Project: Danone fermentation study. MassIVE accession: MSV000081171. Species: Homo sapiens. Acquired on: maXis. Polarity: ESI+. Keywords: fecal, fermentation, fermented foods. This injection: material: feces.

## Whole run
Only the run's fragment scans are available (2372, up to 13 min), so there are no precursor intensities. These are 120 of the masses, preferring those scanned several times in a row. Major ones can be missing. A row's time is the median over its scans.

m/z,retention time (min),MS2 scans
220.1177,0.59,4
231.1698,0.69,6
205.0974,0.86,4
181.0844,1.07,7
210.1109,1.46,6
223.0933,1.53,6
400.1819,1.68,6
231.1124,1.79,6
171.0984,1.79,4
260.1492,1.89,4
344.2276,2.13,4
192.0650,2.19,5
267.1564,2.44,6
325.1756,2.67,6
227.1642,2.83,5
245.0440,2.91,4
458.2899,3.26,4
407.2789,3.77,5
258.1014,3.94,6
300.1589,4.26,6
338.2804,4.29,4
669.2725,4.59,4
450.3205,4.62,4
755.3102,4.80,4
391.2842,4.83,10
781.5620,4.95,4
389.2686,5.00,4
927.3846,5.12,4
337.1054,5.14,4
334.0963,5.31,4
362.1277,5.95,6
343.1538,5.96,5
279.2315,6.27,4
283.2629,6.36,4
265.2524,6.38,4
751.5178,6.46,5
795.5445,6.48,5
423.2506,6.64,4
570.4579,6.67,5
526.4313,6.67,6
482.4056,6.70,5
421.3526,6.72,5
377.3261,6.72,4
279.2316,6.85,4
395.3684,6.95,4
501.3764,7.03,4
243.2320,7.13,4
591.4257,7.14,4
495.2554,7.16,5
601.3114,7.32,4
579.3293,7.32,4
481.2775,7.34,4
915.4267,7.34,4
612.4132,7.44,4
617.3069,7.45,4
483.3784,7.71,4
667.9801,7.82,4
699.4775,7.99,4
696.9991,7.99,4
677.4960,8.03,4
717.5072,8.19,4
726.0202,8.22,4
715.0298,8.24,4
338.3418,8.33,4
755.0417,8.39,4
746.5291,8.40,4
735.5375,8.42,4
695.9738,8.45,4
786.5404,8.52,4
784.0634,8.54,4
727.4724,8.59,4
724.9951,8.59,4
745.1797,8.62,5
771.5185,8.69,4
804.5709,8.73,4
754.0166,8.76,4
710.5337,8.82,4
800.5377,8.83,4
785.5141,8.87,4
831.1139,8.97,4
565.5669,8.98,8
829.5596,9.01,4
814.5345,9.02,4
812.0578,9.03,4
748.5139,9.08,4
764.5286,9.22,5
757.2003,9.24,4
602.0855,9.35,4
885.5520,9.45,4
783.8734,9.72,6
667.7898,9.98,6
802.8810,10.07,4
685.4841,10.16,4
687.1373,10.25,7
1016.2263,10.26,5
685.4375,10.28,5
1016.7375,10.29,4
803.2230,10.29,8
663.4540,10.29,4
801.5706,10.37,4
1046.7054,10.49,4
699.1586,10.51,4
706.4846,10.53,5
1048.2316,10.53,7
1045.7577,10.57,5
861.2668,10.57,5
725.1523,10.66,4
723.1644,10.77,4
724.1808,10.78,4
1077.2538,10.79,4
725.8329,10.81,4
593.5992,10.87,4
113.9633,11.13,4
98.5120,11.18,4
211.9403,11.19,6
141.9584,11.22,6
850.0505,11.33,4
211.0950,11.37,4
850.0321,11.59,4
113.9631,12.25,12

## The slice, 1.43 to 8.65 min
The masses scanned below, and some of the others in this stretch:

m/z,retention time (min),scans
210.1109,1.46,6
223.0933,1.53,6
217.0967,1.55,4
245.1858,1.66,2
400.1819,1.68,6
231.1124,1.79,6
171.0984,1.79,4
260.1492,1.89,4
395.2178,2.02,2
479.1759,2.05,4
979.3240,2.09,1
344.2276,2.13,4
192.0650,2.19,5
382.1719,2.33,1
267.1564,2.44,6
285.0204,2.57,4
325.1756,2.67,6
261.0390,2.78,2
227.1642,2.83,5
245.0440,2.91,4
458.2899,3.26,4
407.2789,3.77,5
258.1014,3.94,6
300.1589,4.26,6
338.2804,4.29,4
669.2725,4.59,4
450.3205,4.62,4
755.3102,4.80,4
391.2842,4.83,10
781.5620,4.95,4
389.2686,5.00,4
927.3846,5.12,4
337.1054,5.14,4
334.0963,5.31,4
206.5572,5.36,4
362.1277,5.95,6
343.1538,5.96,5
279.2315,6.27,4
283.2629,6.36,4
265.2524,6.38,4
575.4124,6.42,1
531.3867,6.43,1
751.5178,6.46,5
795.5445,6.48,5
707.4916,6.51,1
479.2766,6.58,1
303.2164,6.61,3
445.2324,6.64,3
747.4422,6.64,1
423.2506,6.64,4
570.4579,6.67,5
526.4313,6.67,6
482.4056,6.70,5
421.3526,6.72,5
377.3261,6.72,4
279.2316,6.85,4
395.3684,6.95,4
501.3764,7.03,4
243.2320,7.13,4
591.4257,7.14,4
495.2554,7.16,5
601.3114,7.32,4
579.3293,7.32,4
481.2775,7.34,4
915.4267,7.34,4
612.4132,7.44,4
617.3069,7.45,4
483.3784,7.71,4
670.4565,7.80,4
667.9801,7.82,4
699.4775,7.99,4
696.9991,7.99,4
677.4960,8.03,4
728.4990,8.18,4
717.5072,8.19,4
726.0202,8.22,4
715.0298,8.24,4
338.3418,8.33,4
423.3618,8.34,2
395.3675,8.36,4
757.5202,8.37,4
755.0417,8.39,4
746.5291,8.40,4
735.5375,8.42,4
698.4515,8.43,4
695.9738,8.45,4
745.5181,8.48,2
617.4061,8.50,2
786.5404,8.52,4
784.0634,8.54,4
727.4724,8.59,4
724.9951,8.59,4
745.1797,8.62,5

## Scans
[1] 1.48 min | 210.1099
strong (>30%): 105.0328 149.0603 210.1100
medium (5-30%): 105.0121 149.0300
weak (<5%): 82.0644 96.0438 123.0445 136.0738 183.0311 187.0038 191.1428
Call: Ion formula probably C9H17NNaO3+. This ion alone may not settle the call. Some main peaks are unassigned, so the spectrum may be mixed.

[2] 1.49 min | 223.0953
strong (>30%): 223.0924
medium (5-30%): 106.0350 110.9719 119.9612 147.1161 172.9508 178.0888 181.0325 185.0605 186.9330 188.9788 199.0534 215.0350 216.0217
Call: Ion formula probably C10H16NaO4+. A better scan would help confirm this.

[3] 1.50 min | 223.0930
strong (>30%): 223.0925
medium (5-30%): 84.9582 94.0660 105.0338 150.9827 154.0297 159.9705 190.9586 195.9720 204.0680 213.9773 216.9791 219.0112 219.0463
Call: Ion formula probably C10H16NaO4+. A better scan would help confirm this.

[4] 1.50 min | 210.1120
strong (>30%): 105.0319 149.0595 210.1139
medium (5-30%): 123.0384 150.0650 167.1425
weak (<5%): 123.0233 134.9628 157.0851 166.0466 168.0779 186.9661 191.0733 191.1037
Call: Composition C11H16NO3+; not identified further. Estimated probability 0.96. Likely class: Benzene and substituted derivatives. A better scan would help confirm this.
Assigned peaks: 210.1139: C11H16NO3+ (precursor); 149.0595: C9H9O2+

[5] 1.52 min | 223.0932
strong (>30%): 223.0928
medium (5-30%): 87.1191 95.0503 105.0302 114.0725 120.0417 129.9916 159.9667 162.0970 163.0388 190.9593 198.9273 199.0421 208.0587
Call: Ion formula probably C10H16NaO4+. A better scan would help confirm this.

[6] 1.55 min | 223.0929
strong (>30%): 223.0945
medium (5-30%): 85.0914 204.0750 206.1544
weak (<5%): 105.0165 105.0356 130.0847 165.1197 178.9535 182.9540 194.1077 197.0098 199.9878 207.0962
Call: Ion formula probably C10H16NaO4+. A better scan would help confirm this.

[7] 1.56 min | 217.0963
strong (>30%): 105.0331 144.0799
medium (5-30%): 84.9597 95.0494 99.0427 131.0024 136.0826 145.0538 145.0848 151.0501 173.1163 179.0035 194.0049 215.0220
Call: Ion formula probably C12H13N2O2+. Estimated probability 0.68.
Assigned peaks: 151.0501: C7H7N2O2+; 144.0799: C10H10N+; 105.0331: C7H5O+; 95.0494: C6H7O+

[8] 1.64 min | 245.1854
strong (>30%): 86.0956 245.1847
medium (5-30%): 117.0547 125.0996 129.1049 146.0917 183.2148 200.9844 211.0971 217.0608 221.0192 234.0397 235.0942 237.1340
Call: Ion formula probably C12H25N2O3+. Estimated probability 0.70. Likely class: Carboxylic acids and derivatives.
Assigned peaks: 245.1847: C12H25N2O3+ (precursor); 117.0547: C5H9O3+; 86.0956: C5H12N+

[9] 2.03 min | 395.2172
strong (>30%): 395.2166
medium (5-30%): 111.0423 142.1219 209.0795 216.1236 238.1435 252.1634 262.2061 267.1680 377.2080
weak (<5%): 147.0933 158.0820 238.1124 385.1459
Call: No confident match or formula.

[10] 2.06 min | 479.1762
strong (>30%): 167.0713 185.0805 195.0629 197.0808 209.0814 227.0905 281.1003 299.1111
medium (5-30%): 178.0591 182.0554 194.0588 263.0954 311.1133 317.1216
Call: Likely Kelampayoside A, COc1cc(OC2OC(COC3OCC(O)(CO)C3O)C(O)C(O)C2O)cc(OC)c1OC or a close isomer (C20H30O13, [M+H]+). Estimated probability 0.88. Likely class: Organooxygen compounds.
Structure candidates for C20H30O13 [M+H]+, most likely first: Kelampayoside A, COc1cc(OC2OC(COC3OCC(O)(CO)C3O)C(O)C(O)C2O)cc(OC)c1OC (0.24); COc1cc(OC2OC(COC3OCC(O)C(O)C3O)C(O)C(O)C2O)cc(OC)c1OC (0.03); none of these (0.73)
Assigned peaks: 317.1216: C14H21O8+; 311.1133: C15H19O7+; 299.1111: C14H19O7+; 281.1003: C14H17O6+; 227.0905: C11H15O5+; 209.0814: C11H13O4+; 197.0808: C10H13O4+; 185.0805: C9H13O4+

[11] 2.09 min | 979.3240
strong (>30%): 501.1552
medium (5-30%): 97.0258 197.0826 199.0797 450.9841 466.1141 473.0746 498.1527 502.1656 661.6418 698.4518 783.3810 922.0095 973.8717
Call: Comes out with scan 10, and together they fit one molecule, C20H30O13, as [M+H]+ there and [2M+Na]+ here. That would make the ion C40H60NaO26+.
Assigned peaks: 199.0797: C6H15O7+; 97.0258: C3H6NaO2+

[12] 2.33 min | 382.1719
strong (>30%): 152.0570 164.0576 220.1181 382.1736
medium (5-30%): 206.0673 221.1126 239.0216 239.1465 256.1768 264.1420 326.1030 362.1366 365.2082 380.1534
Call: Ion formula probably C16H24N5O6+. Estimated probability 0.68.
Structure candidates for C16H23N5O6 [M+H]+, most likely first: Zeatin-o-glucoside, CC(=CCNc1ncnc2nc[nH]c12)COC1OC(CO)C(O)C(O)C1O (0.10); none of these (0.90)
Assigned peaks: 382.1736: C16H24N5O6+ (precursor); 221.1126: C8H17N2O5+; 206.0673: C8H8N5O2+; 164.0576: C8H8N2O2+•; 152.0570: C5H6N5O+

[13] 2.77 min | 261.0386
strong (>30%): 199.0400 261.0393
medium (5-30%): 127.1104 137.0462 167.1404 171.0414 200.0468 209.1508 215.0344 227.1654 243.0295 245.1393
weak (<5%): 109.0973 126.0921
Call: Ion formula probably C13H9O6+.

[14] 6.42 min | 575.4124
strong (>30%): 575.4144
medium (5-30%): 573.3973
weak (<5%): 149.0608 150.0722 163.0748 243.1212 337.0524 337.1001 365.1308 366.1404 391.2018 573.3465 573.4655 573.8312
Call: Ion formula probably C29H60NaO9+. This ion alone may not settle the call.

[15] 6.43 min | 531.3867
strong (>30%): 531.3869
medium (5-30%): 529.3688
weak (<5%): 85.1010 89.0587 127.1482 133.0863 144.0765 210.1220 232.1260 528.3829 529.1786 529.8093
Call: Ion formula probably C27H56NaO8+. This ion alone may not settle the call.

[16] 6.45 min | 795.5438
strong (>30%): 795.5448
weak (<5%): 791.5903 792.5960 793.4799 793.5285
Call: Ion formula probably C39H80NaO14+. This ion alone may not settle the call.

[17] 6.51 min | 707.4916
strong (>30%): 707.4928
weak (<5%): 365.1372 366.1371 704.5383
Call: Ion formula probably C35H72NaO12+. This ion alone may not settle the call.

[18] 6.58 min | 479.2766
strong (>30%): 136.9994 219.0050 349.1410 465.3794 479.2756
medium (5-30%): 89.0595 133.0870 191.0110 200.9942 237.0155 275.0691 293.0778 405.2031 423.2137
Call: Mass differences fit C4H8 to 423.2137. By mass alone: 89.0595 C4H9O2+.

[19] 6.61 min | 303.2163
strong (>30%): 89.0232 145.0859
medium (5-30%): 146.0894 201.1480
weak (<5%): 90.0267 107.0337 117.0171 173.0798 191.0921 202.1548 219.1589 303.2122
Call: [M+H]+ of C16H30O5, probably dibutyl 2-butoxybutanedioate, CCCCOC(=O)CC(OCCCC)C(=O)OCCCC. Estimated probability 0.72.
Structure candidates for C16H30O5 [M+H]+, most likely first: dibutyl 2-butoxybutanedioate, CCCCOC(=O)CC(OCCCC)C(=O)OCCCC (0.72); bis(2-methylpropyl) 2-(2-methylpropoxy)butanedioate, CC(C)COC(=O)CC(OCC(C)C)C(=O)OCC(C)C (0.03); none of these (0.25)
Assigned peaks: 201.1480: C11H21O3+; 145.0859: C7H13O3+; 89.0232: C3H5O3+

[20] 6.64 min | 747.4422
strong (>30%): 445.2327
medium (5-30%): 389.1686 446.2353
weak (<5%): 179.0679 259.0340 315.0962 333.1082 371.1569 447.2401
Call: Ranked ion formulas (unconfirmed): C36H69NaO12P+ 0.09.

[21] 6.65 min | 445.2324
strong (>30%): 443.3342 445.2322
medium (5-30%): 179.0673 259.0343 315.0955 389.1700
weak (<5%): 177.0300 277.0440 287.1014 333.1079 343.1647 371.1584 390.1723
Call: Ion formula probably C20H39NaO7P+.

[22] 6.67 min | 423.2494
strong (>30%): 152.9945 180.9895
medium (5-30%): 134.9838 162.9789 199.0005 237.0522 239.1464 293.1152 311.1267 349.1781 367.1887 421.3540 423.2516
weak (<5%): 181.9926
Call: [M+H]+ of C20H39O7P, probably dibutyl 2-dibutoxyphosphorylbutanedioate, CCCCOC(=O)CC(C(=O)OCCCC)P(=O)(OCCCC)OCCCC. Estimated probability 0.76.
Structure candidates for C20H39O7P [M+H]+, most likely first: dibutyl 2-dibutoxyphosphorylbutanedioate, CCCCOC(=O)CC(C(=O)OCCCC)P(=O)(OCCCC)OCCCC (0.76); none of these (0.24)
Assigned peaks: 423.2516: C20H40O7P+ (precursor); 367.1887: C16H32O7P+; 349.1781: C16H30O6P+; 293.1152: C12H22O6P+; 237.0522: C8H14O6P+; 199.0005: C4H8O7P+; 180.9895: C4H6O6P+; 162.9789: C4H4O5P+; 152.9945: C3H6O5P+; 134.9838: C3H4O4P+

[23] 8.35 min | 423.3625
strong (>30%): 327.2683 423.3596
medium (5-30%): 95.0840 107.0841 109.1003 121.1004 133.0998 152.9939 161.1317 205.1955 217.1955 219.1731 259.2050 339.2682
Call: C30H47O+; most likely C30H46O as [M+H]+. No structure assigned. Estimated probability 0.80.
Assigned peaks: 423.3596: C30H47O+ (precursor); 339.2682: C24H35O+; 327.2683: C23H35O+; 259.2050: C18H27O+; 219.1731: C15H23O+; 217.1955: C16H25+; 205.1955: C15H25+; 161.1317: C12H17+; 121.1004: C9H13+; 109.1003: C8H13+

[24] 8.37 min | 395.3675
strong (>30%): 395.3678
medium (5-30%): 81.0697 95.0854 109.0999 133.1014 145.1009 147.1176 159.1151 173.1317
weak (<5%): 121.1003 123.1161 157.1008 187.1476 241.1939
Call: Ion formula probably C29H47+. Estimated probability 0.88. Likely class: Steroids and steroid derivatives.
Structure candidates, most likely first: Ikshusterol, CCC(CCC(C)C1CCC2C3C(O)C=C4CC(O)CCC4(C)C3CCC12C)C(C)C as [M+H-2H2O]+ (0.19); Stigmast-4-ene-3,6-diol, CCC(CCC(C)C1CCC2C3CC(O)C4=CC(O)CCC4(C)C3CCC12C)C(C)C as [M+H-2H2O]+ (0.04); CCC(CCC(C)C1CCC2C3C=CC4=CC=CCC4(C)C3CCC12C)C(C)C as [M+H]+ (0.04); none of these (0.73)
Assigned peaks: 395.3678: C29H47+ (precursor); 241.1939: C18H25+; 187.1476: C14H19+; 173.1317: C13H17+; 157.1008: C12H13+; 145.1009: C11H13+; 133.1014: C10H13+; 123.1161: C9H15+; 121.1003: C9H13+; 95.0854: C7H11+; 81.0697: C6H9+

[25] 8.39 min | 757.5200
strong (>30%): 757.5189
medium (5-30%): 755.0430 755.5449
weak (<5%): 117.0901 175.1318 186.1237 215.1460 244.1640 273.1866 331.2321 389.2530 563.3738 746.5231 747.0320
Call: Ion formula probably C41H75NO9P+. The selected precursor is its M+1 isotope peak.

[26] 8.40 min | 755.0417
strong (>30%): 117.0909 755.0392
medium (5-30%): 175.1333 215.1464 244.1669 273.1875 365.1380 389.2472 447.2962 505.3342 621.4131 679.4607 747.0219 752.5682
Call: By mass alone: 117.0909 C6H13O2+.

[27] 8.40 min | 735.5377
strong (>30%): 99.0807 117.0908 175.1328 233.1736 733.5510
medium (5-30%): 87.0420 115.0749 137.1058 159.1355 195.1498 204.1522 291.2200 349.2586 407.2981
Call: By mass alone: 117.0908 C6H13O2+, 99.0807 C6H11O+.

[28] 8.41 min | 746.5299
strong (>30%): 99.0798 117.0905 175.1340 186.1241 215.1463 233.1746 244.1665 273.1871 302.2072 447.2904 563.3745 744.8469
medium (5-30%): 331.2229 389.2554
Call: Unassigned.

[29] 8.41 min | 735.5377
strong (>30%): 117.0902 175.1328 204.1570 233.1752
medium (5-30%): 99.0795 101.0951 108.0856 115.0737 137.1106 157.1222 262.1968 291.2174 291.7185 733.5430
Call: By mass alone: 157.1222 C9H17O2+.

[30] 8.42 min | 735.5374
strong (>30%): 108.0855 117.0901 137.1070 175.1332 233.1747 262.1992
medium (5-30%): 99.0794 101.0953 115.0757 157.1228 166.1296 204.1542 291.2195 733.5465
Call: By mass alone: 157.1228 C9H17O2+, 137.1070 C8H13N2+, 115.0757 C6H11O2+.

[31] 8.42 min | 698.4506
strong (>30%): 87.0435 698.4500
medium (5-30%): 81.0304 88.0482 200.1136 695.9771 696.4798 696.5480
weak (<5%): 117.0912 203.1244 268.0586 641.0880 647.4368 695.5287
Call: By mass alone: 117.0912 C6H13O2+, 87.0435 C4H7O2+.

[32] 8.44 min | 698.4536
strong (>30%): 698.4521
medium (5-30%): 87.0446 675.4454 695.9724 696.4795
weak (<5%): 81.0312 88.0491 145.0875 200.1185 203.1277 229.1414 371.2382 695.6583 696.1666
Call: By mass alone: 87.0446 C4H7O2+.

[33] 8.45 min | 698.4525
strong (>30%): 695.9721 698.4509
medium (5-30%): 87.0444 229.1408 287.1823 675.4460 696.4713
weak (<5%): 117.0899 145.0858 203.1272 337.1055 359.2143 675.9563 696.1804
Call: By mass alone: 145.0858 C7H13O3+, 87.0444 C4H7O2+.

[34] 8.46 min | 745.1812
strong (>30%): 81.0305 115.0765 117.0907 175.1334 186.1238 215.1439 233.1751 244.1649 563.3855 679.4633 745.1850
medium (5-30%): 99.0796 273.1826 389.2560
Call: No confident match or formula.

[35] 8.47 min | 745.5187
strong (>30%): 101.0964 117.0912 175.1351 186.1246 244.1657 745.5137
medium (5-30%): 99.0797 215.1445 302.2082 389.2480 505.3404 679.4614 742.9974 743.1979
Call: By mass alone: 117.0912 C6H13O2+, 101.0964 C6H13O+.

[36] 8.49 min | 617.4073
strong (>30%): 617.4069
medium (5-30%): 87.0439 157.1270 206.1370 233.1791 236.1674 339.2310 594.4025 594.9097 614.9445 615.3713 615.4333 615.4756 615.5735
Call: Ion formula probably C36H57O8+. A better scan would help confirm this.

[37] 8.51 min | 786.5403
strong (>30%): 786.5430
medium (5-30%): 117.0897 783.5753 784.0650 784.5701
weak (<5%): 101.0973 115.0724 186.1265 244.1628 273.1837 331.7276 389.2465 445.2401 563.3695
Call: Ion formula probably C46H77NO7P+. A better scan would help confirm this.

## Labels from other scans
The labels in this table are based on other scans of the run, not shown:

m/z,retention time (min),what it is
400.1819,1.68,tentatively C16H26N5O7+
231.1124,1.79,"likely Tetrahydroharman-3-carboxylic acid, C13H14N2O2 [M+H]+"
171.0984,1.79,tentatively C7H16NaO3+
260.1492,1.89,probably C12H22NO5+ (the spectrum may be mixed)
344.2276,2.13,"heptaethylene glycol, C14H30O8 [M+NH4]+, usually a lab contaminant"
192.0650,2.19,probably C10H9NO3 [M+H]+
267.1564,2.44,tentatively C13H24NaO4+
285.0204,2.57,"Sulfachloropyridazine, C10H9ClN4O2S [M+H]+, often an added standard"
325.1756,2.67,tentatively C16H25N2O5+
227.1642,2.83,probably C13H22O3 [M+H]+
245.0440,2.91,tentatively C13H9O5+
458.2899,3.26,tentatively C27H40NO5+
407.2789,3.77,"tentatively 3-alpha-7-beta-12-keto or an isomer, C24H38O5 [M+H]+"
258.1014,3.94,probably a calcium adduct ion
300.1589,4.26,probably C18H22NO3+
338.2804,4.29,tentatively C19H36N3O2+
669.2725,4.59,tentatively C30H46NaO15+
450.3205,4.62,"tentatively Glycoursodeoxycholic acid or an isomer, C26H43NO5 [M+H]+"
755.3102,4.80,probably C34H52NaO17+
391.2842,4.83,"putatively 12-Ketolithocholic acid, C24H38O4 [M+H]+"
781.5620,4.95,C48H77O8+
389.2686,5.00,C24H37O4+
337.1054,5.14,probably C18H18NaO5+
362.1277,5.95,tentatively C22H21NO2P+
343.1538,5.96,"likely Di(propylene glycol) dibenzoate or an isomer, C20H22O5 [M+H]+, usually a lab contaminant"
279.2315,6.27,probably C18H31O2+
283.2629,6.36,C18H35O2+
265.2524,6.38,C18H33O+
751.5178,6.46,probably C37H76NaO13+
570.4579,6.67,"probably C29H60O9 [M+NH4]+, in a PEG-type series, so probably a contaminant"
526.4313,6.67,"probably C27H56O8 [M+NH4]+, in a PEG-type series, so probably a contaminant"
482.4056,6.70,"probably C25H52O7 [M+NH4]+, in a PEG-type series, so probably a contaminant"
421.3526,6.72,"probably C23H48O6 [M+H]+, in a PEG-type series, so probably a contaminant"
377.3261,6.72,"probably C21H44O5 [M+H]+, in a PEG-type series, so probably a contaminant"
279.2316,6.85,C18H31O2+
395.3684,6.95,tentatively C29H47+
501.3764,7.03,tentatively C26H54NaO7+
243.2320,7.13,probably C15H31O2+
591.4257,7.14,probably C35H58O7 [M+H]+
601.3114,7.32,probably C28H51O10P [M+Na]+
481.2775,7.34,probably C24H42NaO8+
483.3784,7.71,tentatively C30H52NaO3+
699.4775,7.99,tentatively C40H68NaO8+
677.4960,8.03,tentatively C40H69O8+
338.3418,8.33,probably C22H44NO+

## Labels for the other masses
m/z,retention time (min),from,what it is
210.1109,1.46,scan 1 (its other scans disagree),tentatively C9H17NNaO3+ (the spectrum may be mixed)
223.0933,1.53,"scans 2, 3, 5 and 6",tentatively C10H16NaO4+
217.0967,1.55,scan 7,tentatively C12H13N2O2+
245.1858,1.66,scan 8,tentatively C12H25N2O3+
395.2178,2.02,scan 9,unlabelled
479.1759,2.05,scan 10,"likely Kelampayoside A or an isomer, C20H30O13 [M+H]+"
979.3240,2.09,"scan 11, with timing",probably [2M+Na]+ of the molecule that gives 479.1759 (likely Kelampayoside A or an isomer)
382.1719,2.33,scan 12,tentatively C16H24N5O6+
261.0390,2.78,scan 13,tentatively C13H9O6+
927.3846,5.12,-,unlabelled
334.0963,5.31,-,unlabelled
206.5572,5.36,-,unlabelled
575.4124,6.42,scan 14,tentatively C29H60NaO9+
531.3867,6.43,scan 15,tentatively C27H56NaO8+
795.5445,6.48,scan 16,tentatively C39H80NaO14+
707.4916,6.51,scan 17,tentatively C35H72NaO12+
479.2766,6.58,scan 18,unlabelled
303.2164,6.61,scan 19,"likely dibutyl 2-butoxybutanedioate, C16H30O5 [M+H]+, usually a lab contaminant"
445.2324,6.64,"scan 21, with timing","probably [M+Na]+ of the molecule that gives 423.2506 (likely dibutyl 2-dibutoxyphosphorylbutanedioate), usually a lab contaminant"
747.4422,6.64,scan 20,unlabelled
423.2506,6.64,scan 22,"likely dibutyl 2-dibutoxyphosphorylbutanedioate, C20H39O7P [M+H]+, usually a lab contaminant"
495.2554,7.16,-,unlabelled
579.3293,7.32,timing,probably [M+H]+ of the molecule that gives 601.3114 (C28H51O10P)
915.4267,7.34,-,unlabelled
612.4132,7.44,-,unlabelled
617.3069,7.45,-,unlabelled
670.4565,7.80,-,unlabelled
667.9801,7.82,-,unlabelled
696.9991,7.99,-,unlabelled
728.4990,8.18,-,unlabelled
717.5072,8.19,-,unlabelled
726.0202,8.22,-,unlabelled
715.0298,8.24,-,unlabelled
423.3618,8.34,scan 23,probably C30H46O [M+H]+
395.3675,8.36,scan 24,tentatively C29H47+
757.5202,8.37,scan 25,perhaps an isotope peak of C41H75NO9P+
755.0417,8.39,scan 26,unlabelled
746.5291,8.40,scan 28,unlabelled
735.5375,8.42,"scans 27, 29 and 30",unlabelled
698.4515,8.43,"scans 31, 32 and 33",unlabelled
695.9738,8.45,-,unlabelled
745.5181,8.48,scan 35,unlabelled
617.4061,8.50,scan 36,tentatively C36H57O8+
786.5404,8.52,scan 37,tentatively C46H77NO7P+
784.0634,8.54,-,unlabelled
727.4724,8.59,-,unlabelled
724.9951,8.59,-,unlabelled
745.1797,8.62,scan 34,unlabelled

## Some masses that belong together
- At 2.05 min, 2 masses probably come from one molecule, likely Kelampayoside A or an isomer (C20H30O13): 479.1759 [M+H]+ and 979.3240 [2M+Na]+.
- At 6.64 min, 2 masses probably come from one molecule, likely dibutyl 2-dibutoxyphosphorylbutanedioate (C20H39O7P), usually a lab contaminant: 423.2506 [M+H]+ and 445.2324 [M+Na]+.
- At 7.32 min, 2 masses probably come from one molecule, C28H51O10P: 601.3114 [M+Na]+ and 579.3293 [M+H]+.